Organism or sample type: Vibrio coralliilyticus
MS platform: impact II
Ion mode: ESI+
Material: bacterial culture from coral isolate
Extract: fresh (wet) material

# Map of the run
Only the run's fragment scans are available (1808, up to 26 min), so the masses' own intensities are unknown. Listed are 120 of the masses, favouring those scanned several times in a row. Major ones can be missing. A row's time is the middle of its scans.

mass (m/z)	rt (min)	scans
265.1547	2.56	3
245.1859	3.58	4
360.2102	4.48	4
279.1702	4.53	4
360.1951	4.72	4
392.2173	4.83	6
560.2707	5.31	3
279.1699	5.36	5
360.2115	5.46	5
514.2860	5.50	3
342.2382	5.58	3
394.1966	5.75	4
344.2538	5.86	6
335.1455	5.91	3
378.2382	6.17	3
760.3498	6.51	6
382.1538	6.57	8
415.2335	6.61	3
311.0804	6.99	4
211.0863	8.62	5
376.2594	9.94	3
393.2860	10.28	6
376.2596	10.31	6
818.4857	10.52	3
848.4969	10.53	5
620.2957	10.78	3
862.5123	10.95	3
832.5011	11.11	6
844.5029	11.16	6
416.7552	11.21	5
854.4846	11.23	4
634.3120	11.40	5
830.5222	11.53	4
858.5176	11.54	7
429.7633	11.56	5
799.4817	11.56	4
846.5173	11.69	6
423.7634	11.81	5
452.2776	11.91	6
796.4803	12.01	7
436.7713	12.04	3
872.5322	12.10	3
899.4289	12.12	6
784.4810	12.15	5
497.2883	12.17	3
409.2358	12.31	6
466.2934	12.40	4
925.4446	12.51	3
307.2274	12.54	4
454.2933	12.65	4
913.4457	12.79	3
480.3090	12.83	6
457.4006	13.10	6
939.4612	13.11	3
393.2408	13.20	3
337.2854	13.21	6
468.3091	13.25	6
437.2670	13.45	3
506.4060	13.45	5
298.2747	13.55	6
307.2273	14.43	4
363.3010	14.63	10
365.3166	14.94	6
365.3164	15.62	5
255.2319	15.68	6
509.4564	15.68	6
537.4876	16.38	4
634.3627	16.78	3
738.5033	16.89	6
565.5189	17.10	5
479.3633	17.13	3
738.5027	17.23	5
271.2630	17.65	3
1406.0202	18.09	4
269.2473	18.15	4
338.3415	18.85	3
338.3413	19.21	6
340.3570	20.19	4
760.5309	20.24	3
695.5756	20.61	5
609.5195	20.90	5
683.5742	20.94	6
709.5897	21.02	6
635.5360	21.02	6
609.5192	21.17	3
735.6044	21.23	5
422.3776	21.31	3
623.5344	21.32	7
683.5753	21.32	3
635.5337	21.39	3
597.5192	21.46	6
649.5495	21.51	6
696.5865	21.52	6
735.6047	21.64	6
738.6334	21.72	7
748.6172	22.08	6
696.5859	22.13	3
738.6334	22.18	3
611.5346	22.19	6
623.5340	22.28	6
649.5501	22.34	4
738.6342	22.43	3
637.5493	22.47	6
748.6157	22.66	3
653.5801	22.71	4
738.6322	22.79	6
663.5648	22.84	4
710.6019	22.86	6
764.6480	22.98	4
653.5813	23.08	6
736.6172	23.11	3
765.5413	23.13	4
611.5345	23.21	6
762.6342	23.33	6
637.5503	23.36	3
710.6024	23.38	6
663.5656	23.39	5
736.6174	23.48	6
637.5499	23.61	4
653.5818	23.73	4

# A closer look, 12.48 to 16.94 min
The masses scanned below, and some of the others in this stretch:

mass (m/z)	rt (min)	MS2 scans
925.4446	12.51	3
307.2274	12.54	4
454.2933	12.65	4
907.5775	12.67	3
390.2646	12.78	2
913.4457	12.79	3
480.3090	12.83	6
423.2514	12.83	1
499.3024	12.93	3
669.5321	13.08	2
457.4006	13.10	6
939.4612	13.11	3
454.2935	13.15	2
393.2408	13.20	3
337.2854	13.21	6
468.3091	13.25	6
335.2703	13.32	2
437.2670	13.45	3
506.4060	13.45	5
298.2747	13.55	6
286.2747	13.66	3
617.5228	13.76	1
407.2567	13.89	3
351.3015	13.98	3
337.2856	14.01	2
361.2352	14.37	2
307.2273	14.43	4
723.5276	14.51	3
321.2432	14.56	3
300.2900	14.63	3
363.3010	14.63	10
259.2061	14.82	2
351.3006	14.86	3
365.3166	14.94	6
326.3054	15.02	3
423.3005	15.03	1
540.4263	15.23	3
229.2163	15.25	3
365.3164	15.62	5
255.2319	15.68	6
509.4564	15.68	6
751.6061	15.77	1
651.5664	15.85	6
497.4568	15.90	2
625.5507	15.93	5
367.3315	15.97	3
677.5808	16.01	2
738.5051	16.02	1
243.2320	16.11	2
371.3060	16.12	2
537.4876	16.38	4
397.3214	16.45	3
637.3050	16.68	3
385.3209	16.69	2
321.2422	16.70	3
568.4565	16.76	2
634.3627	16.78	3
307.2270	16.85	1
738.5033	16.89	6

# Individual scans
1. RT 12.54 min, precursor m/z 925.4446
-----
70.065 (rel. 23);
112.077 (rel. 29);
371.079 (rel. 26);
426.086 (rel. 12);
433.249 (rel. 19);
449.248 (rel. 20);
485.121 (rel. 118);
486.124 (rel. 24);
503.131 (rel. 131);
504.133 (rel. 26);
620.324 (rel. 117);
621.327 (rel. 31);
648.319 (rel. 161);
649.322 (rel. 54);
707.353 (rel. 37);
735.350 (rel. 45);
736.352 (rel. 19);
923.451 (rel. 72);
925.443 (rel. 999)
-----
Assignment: Small ions: 112.077 C6H10NO+, 70.065 C4H8N+. Formula: undetermined. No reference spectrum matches.

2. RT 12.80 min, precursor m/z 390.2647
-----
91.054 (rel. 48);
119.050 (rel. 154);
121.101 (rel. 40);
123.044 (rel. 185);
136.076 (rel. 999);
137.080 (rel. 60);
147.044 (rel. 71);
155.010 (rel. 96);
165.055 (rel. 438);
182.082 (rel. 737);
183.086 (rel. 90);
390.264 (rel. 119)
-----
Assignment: Tentatively the lipid FA 14:1 amide of tyrosine (C23H35NO4, [M+H]+). (p = 0.66).
Peak assignments:
m/z 91.054 C7H7+
m/z 119.050 C8H7O+
m/z 121.101 C9H13+
m/z 123.044 C7H7O2+
m/z 136.076 C8H10NO+
m/z 147.044 C9H7O2+
m/z 165.055 C9H9O3+
m/z 182.082 C9H12NO3+
m/z 390.264 C23H36NO4+ (precursor)

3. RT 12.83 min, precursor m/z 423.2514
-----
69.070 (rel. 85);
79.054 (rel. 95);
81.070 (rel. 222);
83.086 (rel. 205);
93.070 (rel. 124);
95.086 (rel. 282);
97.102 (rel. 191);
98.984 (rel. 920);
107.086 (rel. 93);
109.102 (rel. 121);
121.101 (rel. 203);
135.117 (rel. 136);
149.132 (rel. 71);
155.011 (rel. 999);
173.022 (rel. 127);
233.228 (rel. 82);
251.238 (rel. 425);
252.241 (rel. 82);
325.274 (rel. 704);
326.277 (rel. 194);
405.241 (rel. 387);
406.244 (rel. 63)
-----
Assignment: Tentatively the lipid LPA 17:1 (C20H39O7P, [M+H]+). (p = 0.55).
Peak assignments:
m/z 69.070 C5H9+
m/z 79.054 C6H7+
m/z 81.070 C6H9+
m/z 83.086 C6H11+
m/z 93.070 C7H9+
m/z 95.086 C7H11+
m/z 97.102 C7H13+
m/z 98.984 H4O4P+
m/z 107.086 C8H11+
m/z 109.102 C8H13+
m/z 121.101 C9H13+
m/z 135.117 C10H15+
m/z 149.132 C11H17+
m/z 155.011 C3H8O5P+
m/z 173.022 C3H10O6P+
m/z 233.228 C17H29+
m/z 251.238 C17H31O+ (loss of C3H9O6P)
m/z 325.274 C20H37O3+ (loss of H3PO4)
m/z 405.241 C20H38O6P+ (loss of H2O)

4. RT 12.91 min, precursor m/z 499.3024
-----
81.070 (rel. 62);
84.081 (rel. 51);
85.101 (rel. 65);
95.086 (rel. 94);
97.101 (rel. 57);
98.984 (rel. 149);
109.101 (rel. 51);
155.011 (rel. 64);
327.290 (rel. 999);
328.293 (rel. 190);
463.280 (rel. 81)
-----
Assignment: Tentatively the lipid LPG 17:0 (C23H47O9P, [M+H]+). (p = 0.95).
Peak assignments:
m/z 81.070 C6H9+
m/z 85.101 C6H13+
m/z 95.086 C7H11+
m/z 97.101 C7H13+
m/z 98.984 H4O4P+
m/z 109.101 C8H13+
m/z 155.011 C3H8O5P+
m/z 327.290 C20H39O3+ (loss of C3H9O6P)
m/z 463.280 C23H44O7P+ (loss of 2 H2O)

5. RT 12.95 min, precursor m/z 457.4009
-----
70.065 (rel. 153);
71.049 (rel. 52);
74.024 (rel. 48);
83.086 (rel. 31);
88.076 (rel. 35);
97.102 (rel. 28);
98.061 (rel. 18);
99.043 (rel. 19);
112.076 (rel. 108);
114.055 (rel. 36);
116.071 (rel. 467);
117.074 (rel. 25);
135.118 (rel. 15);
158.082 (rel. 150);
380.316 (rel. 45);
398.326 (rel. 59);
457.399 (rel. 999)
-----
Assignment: Losses from the precursor: C3H9N to 398.326. Small ions: 116.071 C5H10NO2+, 114.055 C5H8NO2+, 97.102 C7H13+, 88.076 C4H10NO+, 83.086 C6H11+, 74.024 C2H4NO2+, 70.065 C4H8N+. Commonly read as 70.065 (proline immonium), though other structures fit. Formula candidates: C26H53N2O4+ 0.48. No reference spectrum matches.

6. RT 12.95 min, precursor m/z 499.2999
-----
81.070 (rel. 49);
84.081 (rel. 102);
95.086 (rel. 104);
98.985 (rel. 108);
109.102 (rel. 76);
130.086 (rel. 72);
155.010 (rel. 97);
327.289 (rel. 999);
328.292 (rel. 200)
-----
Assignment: Small ions: 109.102 C8H13+, 95.086 C7H11+, 84.081 C5H10N+. Formula: undetermined. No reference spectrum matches.

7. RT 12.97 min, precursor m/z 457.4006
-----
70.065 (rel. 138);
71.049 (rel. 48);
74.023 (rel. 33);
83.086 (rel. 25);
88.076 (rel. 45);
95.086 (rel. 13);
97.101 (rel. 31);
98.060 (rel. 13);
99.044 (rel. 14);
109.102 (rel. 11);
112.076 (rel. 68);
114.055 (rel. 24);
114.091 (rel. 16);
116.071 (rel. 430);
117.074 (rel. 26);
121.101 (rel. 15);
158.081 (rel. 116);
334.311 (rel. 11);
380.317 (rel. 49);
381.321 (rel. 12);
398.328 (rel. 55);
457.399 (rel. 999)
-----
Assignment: Losses from the precursor: C3H9N to 398.328. Small ions: 116.071 C5H10NO2+, 114.055 C5H8NO2+, 97.101 C7H13+, 88.076 C4H10NO+, 83.086 C6H11+, 74.023 C2H4NO2+, 70.065 C4H8N+. Commonly read as 70.065 (proline immonium), though other structures fit. Formula candidates: C26H53N2O4+ 0.42. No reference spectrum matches.

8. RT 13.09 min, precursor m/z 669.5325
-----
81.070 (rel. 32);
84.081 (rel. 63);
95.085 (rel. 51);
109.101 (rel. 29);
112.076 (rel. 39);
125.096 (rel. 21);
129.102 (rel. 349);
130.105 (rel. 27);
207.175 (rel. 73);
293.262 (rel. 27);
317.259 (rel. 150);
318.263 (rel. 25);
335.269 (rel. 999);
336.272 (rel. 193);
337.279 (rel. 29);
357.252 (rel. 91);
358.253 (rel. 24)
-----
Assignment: Best ion formula, uncertain: C40H69N4O4+. (p = 0.74). Likely class: Carboxylic acids and derivatives.
Peak assignments:
m/z 84.081 C5H10N+
m/z 95.085 C7H11+
m/z 129.102 C6H13N2O+
m/z 207.175 C14H23O+
m/z 317.259 C20H33N2O+
m/z 335.269 C20H35N2O2+

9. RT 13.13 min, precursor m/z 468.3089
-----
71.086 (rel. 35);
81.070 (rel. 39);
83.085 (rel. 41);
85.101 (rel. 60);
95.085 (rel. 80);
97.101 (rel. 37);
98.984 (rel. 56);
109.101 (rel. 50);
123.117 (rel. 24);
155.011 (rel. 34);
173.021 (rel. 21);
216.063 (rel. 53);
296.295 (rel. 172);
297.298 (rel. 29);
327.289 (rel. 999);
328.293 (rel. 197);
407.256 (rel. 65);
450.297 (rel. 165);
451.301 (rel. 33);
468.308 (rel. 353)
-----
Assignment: Level 3: LPE 17:0 | C22H46NO7P | [M+H]+.
Peak assignments:
m/z 83.085 C6H11+
m/z 85.101 C6H13+
m/z 95.085 C7H11+
m/z 98.984 H4O4P+
m/z 109.101 C8H13+
m/z 216.063 C5H15NO6P+
m/z 296.295 C19H38NO+ (loss of C3H9O6P)
m/z 327.289 C20H39O3+ (loss of C2H8NO4P)
m/z 407.256 C20H40O6P+ (loss of C2H7NO)
m/z 450.297 C22H45NO6P+ (loss of H2O)
m/z 468.308 C22H47NO7P+ (precursor)

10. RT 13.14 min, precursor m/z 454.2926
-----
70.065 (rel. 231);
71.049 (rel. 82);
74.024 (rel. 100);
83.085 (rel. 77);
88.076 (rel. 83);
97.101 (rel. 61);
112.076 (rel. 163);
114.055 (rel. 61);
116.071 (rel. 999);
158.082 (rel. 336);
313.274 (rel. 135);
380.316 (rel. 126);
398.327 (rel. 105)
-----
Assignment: Tentatively the lipid LPE 16:0 (C21H44NO7P, [M+H]+). A better scan would help confirm this. (p = 0.57).
Peak assignments:
m/z 70.065 C4H8N+
m/z 71.049 C4H7O+
m/z 74.024 C2H4NO2+
m/z 83.085 C6H11+
m/z 88.076 C4H10NO+
m/z 97.101 C7H13+
m/z 112.076 C6H10NO+
m/z 114.055 C5H8NO2+
m/z 116.071 C5H10NO2+
m/z 158.082 C7H12NO3+
m/z 313.274 C19H37O3+ (loss of C2H8NO4P)

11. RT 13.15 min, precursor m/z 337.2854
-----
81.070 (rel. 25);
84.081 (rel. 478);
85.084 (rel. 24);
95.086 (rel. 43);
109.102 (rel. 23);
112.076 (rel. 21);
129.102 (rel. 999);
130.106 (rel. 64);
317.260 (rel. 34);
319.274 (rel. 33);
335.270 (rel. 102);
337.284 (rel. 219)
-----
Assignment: Ion formula C20H37N2O2+; adduct and structure open. (p = 0.98). Likely class: Carboxylic acids and derivatives.
Peak assignments:
m/z 84.081 C5H10N+
m/z 95.086 C7H11+
m/z 129.102 C6H13N2O+
m/z 337.284 C20H37N2O2+ (precursor)
Structure candidates for C20H36N2O2 [M+H]+, most likely first:
12% CCCCCCCCCCCC=CC(=O)NC1CCCCNC1=O (in silico)
88% not listed

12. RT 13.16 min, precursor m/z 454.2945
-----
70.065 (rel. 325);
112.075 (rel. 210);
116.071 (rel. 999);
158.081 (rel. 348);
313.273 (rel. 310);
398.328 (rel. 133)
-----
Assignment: Level 3: LPE 16:0 | C21H44NO7P | [M+H]+.
Peak assignments:
m/z 70.065 C4H8N+
m/z 112.075 C6H10NO+
m/z 116.071 C5H10NO2+
m/z 158.081 C7H12NO3+
m/z 313.273 C19H37O3+ (loss of C2H8NO4P)

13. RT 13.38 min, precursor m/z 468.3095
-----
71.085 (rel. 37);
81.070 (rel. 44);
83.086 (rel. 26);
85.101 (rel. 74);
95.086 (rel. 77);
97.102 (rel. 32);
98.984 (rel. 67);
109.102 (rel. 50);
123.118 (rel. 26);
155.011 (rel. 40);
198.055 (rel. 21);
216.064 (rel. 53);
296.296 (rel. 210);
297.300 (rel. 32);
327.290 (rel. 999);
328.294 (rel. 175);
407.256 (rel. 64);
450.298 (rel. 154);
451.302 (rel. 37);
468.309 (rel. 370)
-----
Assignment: [M+H]+ of LPE 17:0, C22H46NO7P (rule-based lipid annotation). Branching and the place of the chain on the backbone are not determined.
Peak assignments:
m/z 81.070 C6H9+
m/z 85.101 C6H13+
m/z 95.086 C7H11+
m/z 98.984 H4O4P+
m/z 109.102 C8H13+
m/z 155.011 C3H8O5P+
m/z 216.064 C5H15NO6P+
m/z 296.296 C19H38NO+ (loss of C3H9O6P)
m/z 327.290 C20H39O3+ (loss of C2H8NO4P)
m/z 407.256 C20H40O6P+ (loss of C2H7NO)
m/z 450.298 C22H45NO6P+ (loss of H2O)
m/z 468.309 C22H47NO7P+ (precursor)

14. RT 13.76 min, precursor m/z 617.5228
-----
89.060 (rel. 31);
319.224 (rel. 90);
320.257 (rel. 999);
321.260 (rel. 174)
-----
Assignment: Ion formula C36H70N2NaO4+; adduct and structure open. A better scan would help confirm this. (p = 0.93)

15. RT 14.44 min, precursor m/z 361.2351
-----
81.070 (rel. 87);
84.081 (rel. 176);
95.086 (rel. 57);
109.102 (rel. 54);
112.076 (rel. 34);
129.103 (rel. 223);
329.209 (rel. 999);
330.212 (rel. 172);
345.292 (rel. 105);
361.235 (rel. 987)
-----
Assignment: Losses from the precursor: CH4O to 329.209. Small ions: 129.103 C6H13N2O+, 109.102 C8H13+, 95.086 C7H11+, 84.081 C5H10N+, 81.070 C6H9+. Commonly read as 84.081 (lysine or pipecolate immonium), though other structures fit. Formula: undetermined. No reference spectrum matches.

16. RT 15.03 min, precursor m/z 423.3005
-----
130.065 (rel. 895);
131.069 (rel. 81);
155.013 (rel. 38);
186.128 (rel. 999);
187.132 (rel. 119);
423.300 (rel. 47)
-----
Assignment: Best ion formula, uncertain: C27H39N2O2+. A better scan would help confirm this. (p = 0.70).
Peak assignments:
m/z 130.065 C9H8N+
m/z 186.128 C13H16N+
m/z 423.300 C27H39N2O2+ (precursor)

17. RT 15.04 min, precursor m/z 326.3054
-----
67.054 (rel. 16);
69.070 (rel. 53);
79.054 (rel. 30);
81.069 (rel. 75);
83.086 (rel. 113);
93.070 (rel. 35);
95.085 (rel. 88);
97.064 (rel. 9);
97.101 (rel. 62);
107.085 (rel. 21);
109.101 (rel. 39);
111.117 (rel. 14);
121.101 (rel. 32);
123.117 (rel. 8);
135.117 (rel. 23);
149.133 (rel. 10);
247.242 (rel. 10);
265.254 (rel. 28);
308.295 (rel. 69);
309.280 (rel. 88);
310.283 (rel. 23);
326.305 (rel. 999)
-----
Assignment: Tentatively the lipid NAE 18:1 (C20H39NO2, [M+H]+). (p = 0.52).
Peak assignments:
m/z 67.054 C5H7+
m/z 69.070 C5H9+
m/z 79.054 C6H7+
m/z 81.069 C6H9+
m/z 83.086 C6H11+
m/z 93.070 C7H9+
m/z 95.085 C7H11+
m/z 97.064 C6H9O+
m/z 97.101 C7H13+
m/z 107.085 C8H11+
m/z 109.101 C8H13+
m/z 111.117 C8H15+
m/z 121.101 C9H13+
m/z 123.117 C9H15+
m/z 135.117 C10H15+
m/z 149.133 C11H17+
m/z 247.242 C18H31+
m/z 265.254 C18H33O+ (loss of C2H7NO)
m/z 308.295 C20H38NO+ (loss of H2O)
m/z 309.280 C20H37O2+ (loss of NH3)
m/z 326.305 C20H40NO2+ (precursor)

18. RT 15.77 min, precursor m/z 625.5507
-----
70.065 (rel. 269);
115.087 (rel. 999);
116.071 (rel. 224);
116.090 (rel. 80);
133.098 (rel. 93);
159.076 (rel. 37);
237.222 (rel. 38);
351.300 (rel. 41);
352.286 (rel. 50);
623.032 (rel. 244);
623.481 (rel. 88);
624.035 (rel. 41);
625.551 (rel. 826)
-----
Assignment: C37H73N2O5+; most likely C37H72N2O5 as [M+H]+. No structure assigned. (p = 1.00). Likely class: Carboxylic acids and derivatives.
Peak assignments:
m/z 70.065 C4H8N+
m/z 115.087 C5H11N2O+
m/z 116.071 C5H10NO2+
m/z 133.098 C5H13N2O2+
m/z 351.300 C21H39N2O2+
m/z 352.286 C21H38NO3+
m/z 625.551 C37H73N2O5+ (precursor)
Structure candidates for C37H72N2O5 [M+H]+, most likely first:
20% CCCCCCCCCCCCCCCC(=O)OC(CCCCCCCCCCCCC)CC(=O)NC(CCCN)C(=O)O
5% CCCCCCCCCCCCCCCC(=O)OC(CCCCCCCC)CCCCCCC(=O)NC(CCCN)C(=O)O
75% not listed

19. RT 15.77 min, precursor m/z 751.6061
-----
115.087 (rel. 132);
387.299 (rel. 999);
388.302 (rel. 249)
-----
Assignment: C44H80N4NaO4+; most likely C22H40N2O2 as [2M+Na]+. No structure assigned. (p = 0.84). Likely class: Carboxylic acids and derivatives. This ion alone may not settle the call.
Peak assignments:
m/z 115.087 C5H11N2O+

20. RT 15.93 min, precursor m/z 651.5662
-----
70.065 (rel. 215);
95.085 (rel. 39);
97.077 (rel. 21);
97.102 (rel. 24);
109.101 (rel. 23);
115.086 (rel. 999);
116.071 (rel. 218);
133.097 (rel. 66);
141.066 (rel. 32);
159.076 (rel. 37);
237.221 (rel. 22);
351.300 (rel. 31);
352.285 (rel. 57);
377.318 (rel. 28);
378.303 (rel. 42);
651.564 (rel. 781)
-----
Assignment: [M+H]+ of C39H74N2O5; a weak lead is CCCCCCCCC=CCCCCCCCCCCCC(=O)OC(CCCCC)CCCCCC(=O)NC(CCCN)C(=O)O or something close to it. (p = 0.52). Likely class: Carboxylic acids and derivatives.
Peak assignments:
m/z 70.065 C4H8N+
m/z 115.086 C5H11N2O+
m/z 116.071 C5H10NO2+
m/z 133.097 C5H13N2O2+
m/z 352.285 C21H38NO3+
m/z 651.564 C39H75N2O5+ (precursor)

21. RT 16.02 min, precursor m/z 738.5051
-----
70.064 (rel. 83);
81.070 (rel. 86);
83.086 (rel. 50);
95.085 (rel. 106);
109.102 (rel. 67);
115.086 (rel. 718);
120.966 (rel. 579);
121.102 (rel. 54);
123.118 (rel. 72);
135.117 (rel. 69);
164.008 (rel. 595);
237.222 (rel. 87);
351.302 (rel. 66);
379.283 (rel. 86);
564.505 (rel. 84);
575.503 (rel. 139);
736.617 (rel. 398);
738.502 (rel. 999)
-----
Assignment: Ion formula C39H74NNaO8P+; adduct and structure open.

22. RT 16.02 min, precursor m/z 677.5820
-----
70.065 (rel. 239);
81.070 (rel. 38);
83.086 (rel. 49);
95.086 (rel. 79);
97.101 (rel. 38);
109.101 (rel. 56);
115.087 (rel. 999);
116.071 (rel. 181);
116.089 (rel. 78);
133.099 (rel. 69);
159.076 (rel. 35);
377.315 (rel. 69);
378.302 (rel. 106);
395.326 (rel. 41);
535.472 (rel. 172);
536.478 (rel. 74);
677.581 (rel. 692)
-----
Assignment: C41H77N2O5+; most likely C41H76N2O5 as [M+H]+. No structure assigned. (p = 0.87).
Peak assignments:
m/z 70.065 C4H8N+
m/z 83.086 C6H11+
m/z 95.086 C7H11+
m/z 109.101 C8H13+
m/z 115.087 C5H11N2O+
m/z 116.071 C5H10NO2+
m/z 377.315 C23H41N2O2+
m/z 378.302 C23H40NO3+
m/z 395.326 C23H43N2O3+
m/z 535.472 C34H63O4+ (loss of C7H14N2O)
m/z 677.581 C41H77N2O5+ (precursor)
Structure candidates for C41H76N2O5 [M+H]+, most likely first:
18% CCCCCCCCC=CCCCCCCCC(=O)OC(C=CCCCCCCCC)CCCCCCC(=O)NC(CCCN)C(=O)O
6% CCCCCC=CCC=CCCCCCCCC(=O)OC(CCCCCCCCC)CCCCCCCC(=O)NC(CCCN)C(=O)O
4% CCCCCC=CCC=CCCCCCCCCCC(=O)OC(CCCCCCCC)CCCCCCC(=O)NC(CCCN)C(=O)O
4% CCCCCCC=CCC=CCCCCCCCC(=O)OC(CCCCCCCC)CCCCCCCC(=O)NC(CCCN)C(=O)O
4% CCCCCCC=CCC=CCCCCCCCCCC(=O)OC(CCCCCCC)CCCCCCC(=O)NC(CCCN)C(=O)O
64% not listed

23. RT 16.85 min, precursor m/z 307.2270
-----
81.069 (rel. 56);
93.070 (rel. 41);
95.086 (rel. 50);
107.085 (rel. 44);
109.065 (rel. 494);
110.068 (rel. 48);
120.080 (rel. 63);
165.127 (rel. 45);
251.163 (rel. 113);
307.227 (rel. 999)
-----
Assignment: Formula candidates: C19H31O3+ 0.83. Under C19H31O3+: assigned product ions: 251.163 C15H23O3+, 165.127 C11H17O+, 109.065 C7H9O+, 107.085 C8H11+, 95.086 C7H11+, 93.070 C7H9+, 81.069 C6H9+. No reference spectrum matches.

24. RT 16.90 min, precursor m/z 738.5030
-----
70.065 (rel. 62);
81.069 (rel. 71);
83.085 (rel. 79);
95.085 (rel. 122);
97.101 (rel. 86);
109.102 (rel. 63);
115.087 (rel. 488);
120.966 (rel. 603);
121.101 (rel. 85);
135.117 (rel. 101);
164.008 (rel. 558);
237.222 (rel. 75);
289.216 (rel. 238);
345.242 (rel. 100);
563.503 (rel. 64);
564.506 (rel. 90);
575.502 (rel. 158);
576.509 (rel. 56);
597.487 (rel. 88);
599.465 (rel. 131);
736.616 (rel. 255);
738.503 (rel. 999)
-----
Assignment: Ion formula C39H74NNaO8P+; adduct and structure open. (p = 0.98). Likely class: Glycerophospholipids.
Peak assignments:
m/z 70.065 C4H8N+
m/z 81.069 C6H9+
m/z 83.085 C6H11+
m/z 95.085 C7H11+
m/z 97.101 C7H13+
m/z 109.102 C8H13+
m/z 121.101 C9H13+
m/z 135.117 C10H15+
m/z 164.008 C2H8NNaO4P+
m/z 237.222 C16H29O+
m/z 289.216 C19H29O2+
m/z 738.503 C39H74NNaO8P+ (precursor)

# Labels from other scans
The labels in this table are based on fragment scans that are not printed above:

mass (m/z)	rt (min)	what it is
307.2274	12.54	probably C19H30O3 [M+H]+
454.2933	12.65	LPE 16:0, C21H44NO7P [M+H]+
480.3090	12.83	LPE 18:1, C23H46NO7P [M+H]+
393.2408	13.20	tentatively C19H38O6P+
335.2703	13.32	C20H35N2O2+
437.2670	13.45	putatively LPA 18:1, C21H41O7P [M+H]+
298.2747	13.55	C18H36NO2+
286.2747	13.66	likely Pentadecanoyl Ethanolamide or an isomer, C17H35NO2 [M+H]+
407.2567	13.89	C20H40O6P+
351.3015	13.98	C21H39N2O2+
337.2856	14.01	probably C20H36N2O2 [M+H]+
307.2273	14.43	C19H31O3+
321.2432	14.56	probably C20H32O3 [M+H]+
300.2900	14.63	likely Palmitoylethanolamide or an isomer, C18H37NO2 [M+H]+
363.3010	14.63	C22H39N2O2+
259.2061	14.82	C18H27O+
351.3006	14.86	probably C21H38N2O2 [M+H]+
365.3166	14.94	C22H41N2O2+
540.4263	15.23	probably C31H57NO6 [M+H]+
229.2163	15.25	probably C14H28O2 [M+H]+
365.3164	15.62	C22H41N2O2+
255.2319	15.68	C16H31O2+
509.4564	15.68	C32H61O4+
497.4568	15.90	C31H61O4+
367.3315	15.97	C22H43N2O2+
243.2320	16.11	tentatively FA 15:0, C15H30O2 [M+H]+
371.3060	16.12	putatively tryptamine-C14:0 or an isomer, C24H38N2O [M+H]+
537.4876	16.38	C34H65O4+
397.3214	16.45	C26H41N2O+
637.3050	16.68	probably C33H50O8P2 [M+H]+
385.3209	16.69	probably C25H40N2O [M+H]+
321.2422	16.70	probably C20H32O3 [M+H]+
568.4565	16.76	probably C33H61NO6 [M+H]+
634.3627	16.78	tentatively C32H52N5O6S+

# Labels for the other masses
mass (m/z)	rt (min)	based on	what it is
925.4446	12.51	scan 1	unknown
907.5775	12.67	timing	probably [2M+H]+ of the molecule that gives 454.2933 (LPE 16:0)
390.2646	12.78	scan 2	tentatively FA 14:1 amide of tyrosine, C23H35NO4 [M+H]+
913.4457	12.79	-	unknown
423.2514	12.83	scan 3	tentatively LPA 17:1, C20H39O7P [M+H]+
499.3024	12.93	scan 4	tentatively LPG 17:0, C23H47O9P [M+H]+
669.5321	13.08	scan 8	tentatively C40H69N4O4+
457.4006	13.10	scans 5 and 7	unknown
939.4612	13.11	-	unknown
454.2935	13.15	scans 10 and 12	LPE 16:0, C21H44NO7P [M+H]+
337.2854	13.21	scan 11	C20H37N2O2+
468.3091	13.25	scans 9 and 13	LPE 17:0, C22H46NO7P [M+H]+
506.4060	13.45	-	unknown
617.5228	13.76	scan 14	probably C36H70N2NaO4+
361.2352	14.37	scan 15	unknown
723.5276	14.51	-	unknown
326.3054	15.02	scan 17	tentatively NAE 18:1, C20H39NO2 [M+H]+
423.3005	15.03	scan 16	tentatively C27H39N2O2+
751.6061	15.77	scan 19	probably C22H40N2O2 [2M+Na]+
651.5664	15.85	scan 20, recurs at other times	tentatively CCCCCCCCC=CCCCCCCCCCCCC(=O)OC(CCCCC)CCCCCC(=O)NC(CCCN)C(=O)O or an isomer, C39H74N2O5 [M+H]+ (perhaps background, or a peak's tail)
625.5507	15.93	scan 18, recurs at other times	probably C37H72N2O5 [M+H]+ (perhaps background, or a peak's tail)
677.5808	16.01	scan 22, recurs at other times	probably C41H76N2O5 [M+H]+ (perhaps background, or a peak's tail)
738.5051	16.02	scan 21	probably C39H74NNaO8P+
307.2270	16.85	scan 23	unknown
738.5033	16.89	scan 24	C39H74NNaO8P+

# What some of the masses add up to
- At 12.65 min, 2 masses probably come from one molecule, LPE 16:0 (C21H44NO7P): 454.2933 [M+H]+ and 907.5775 [2M+H]+.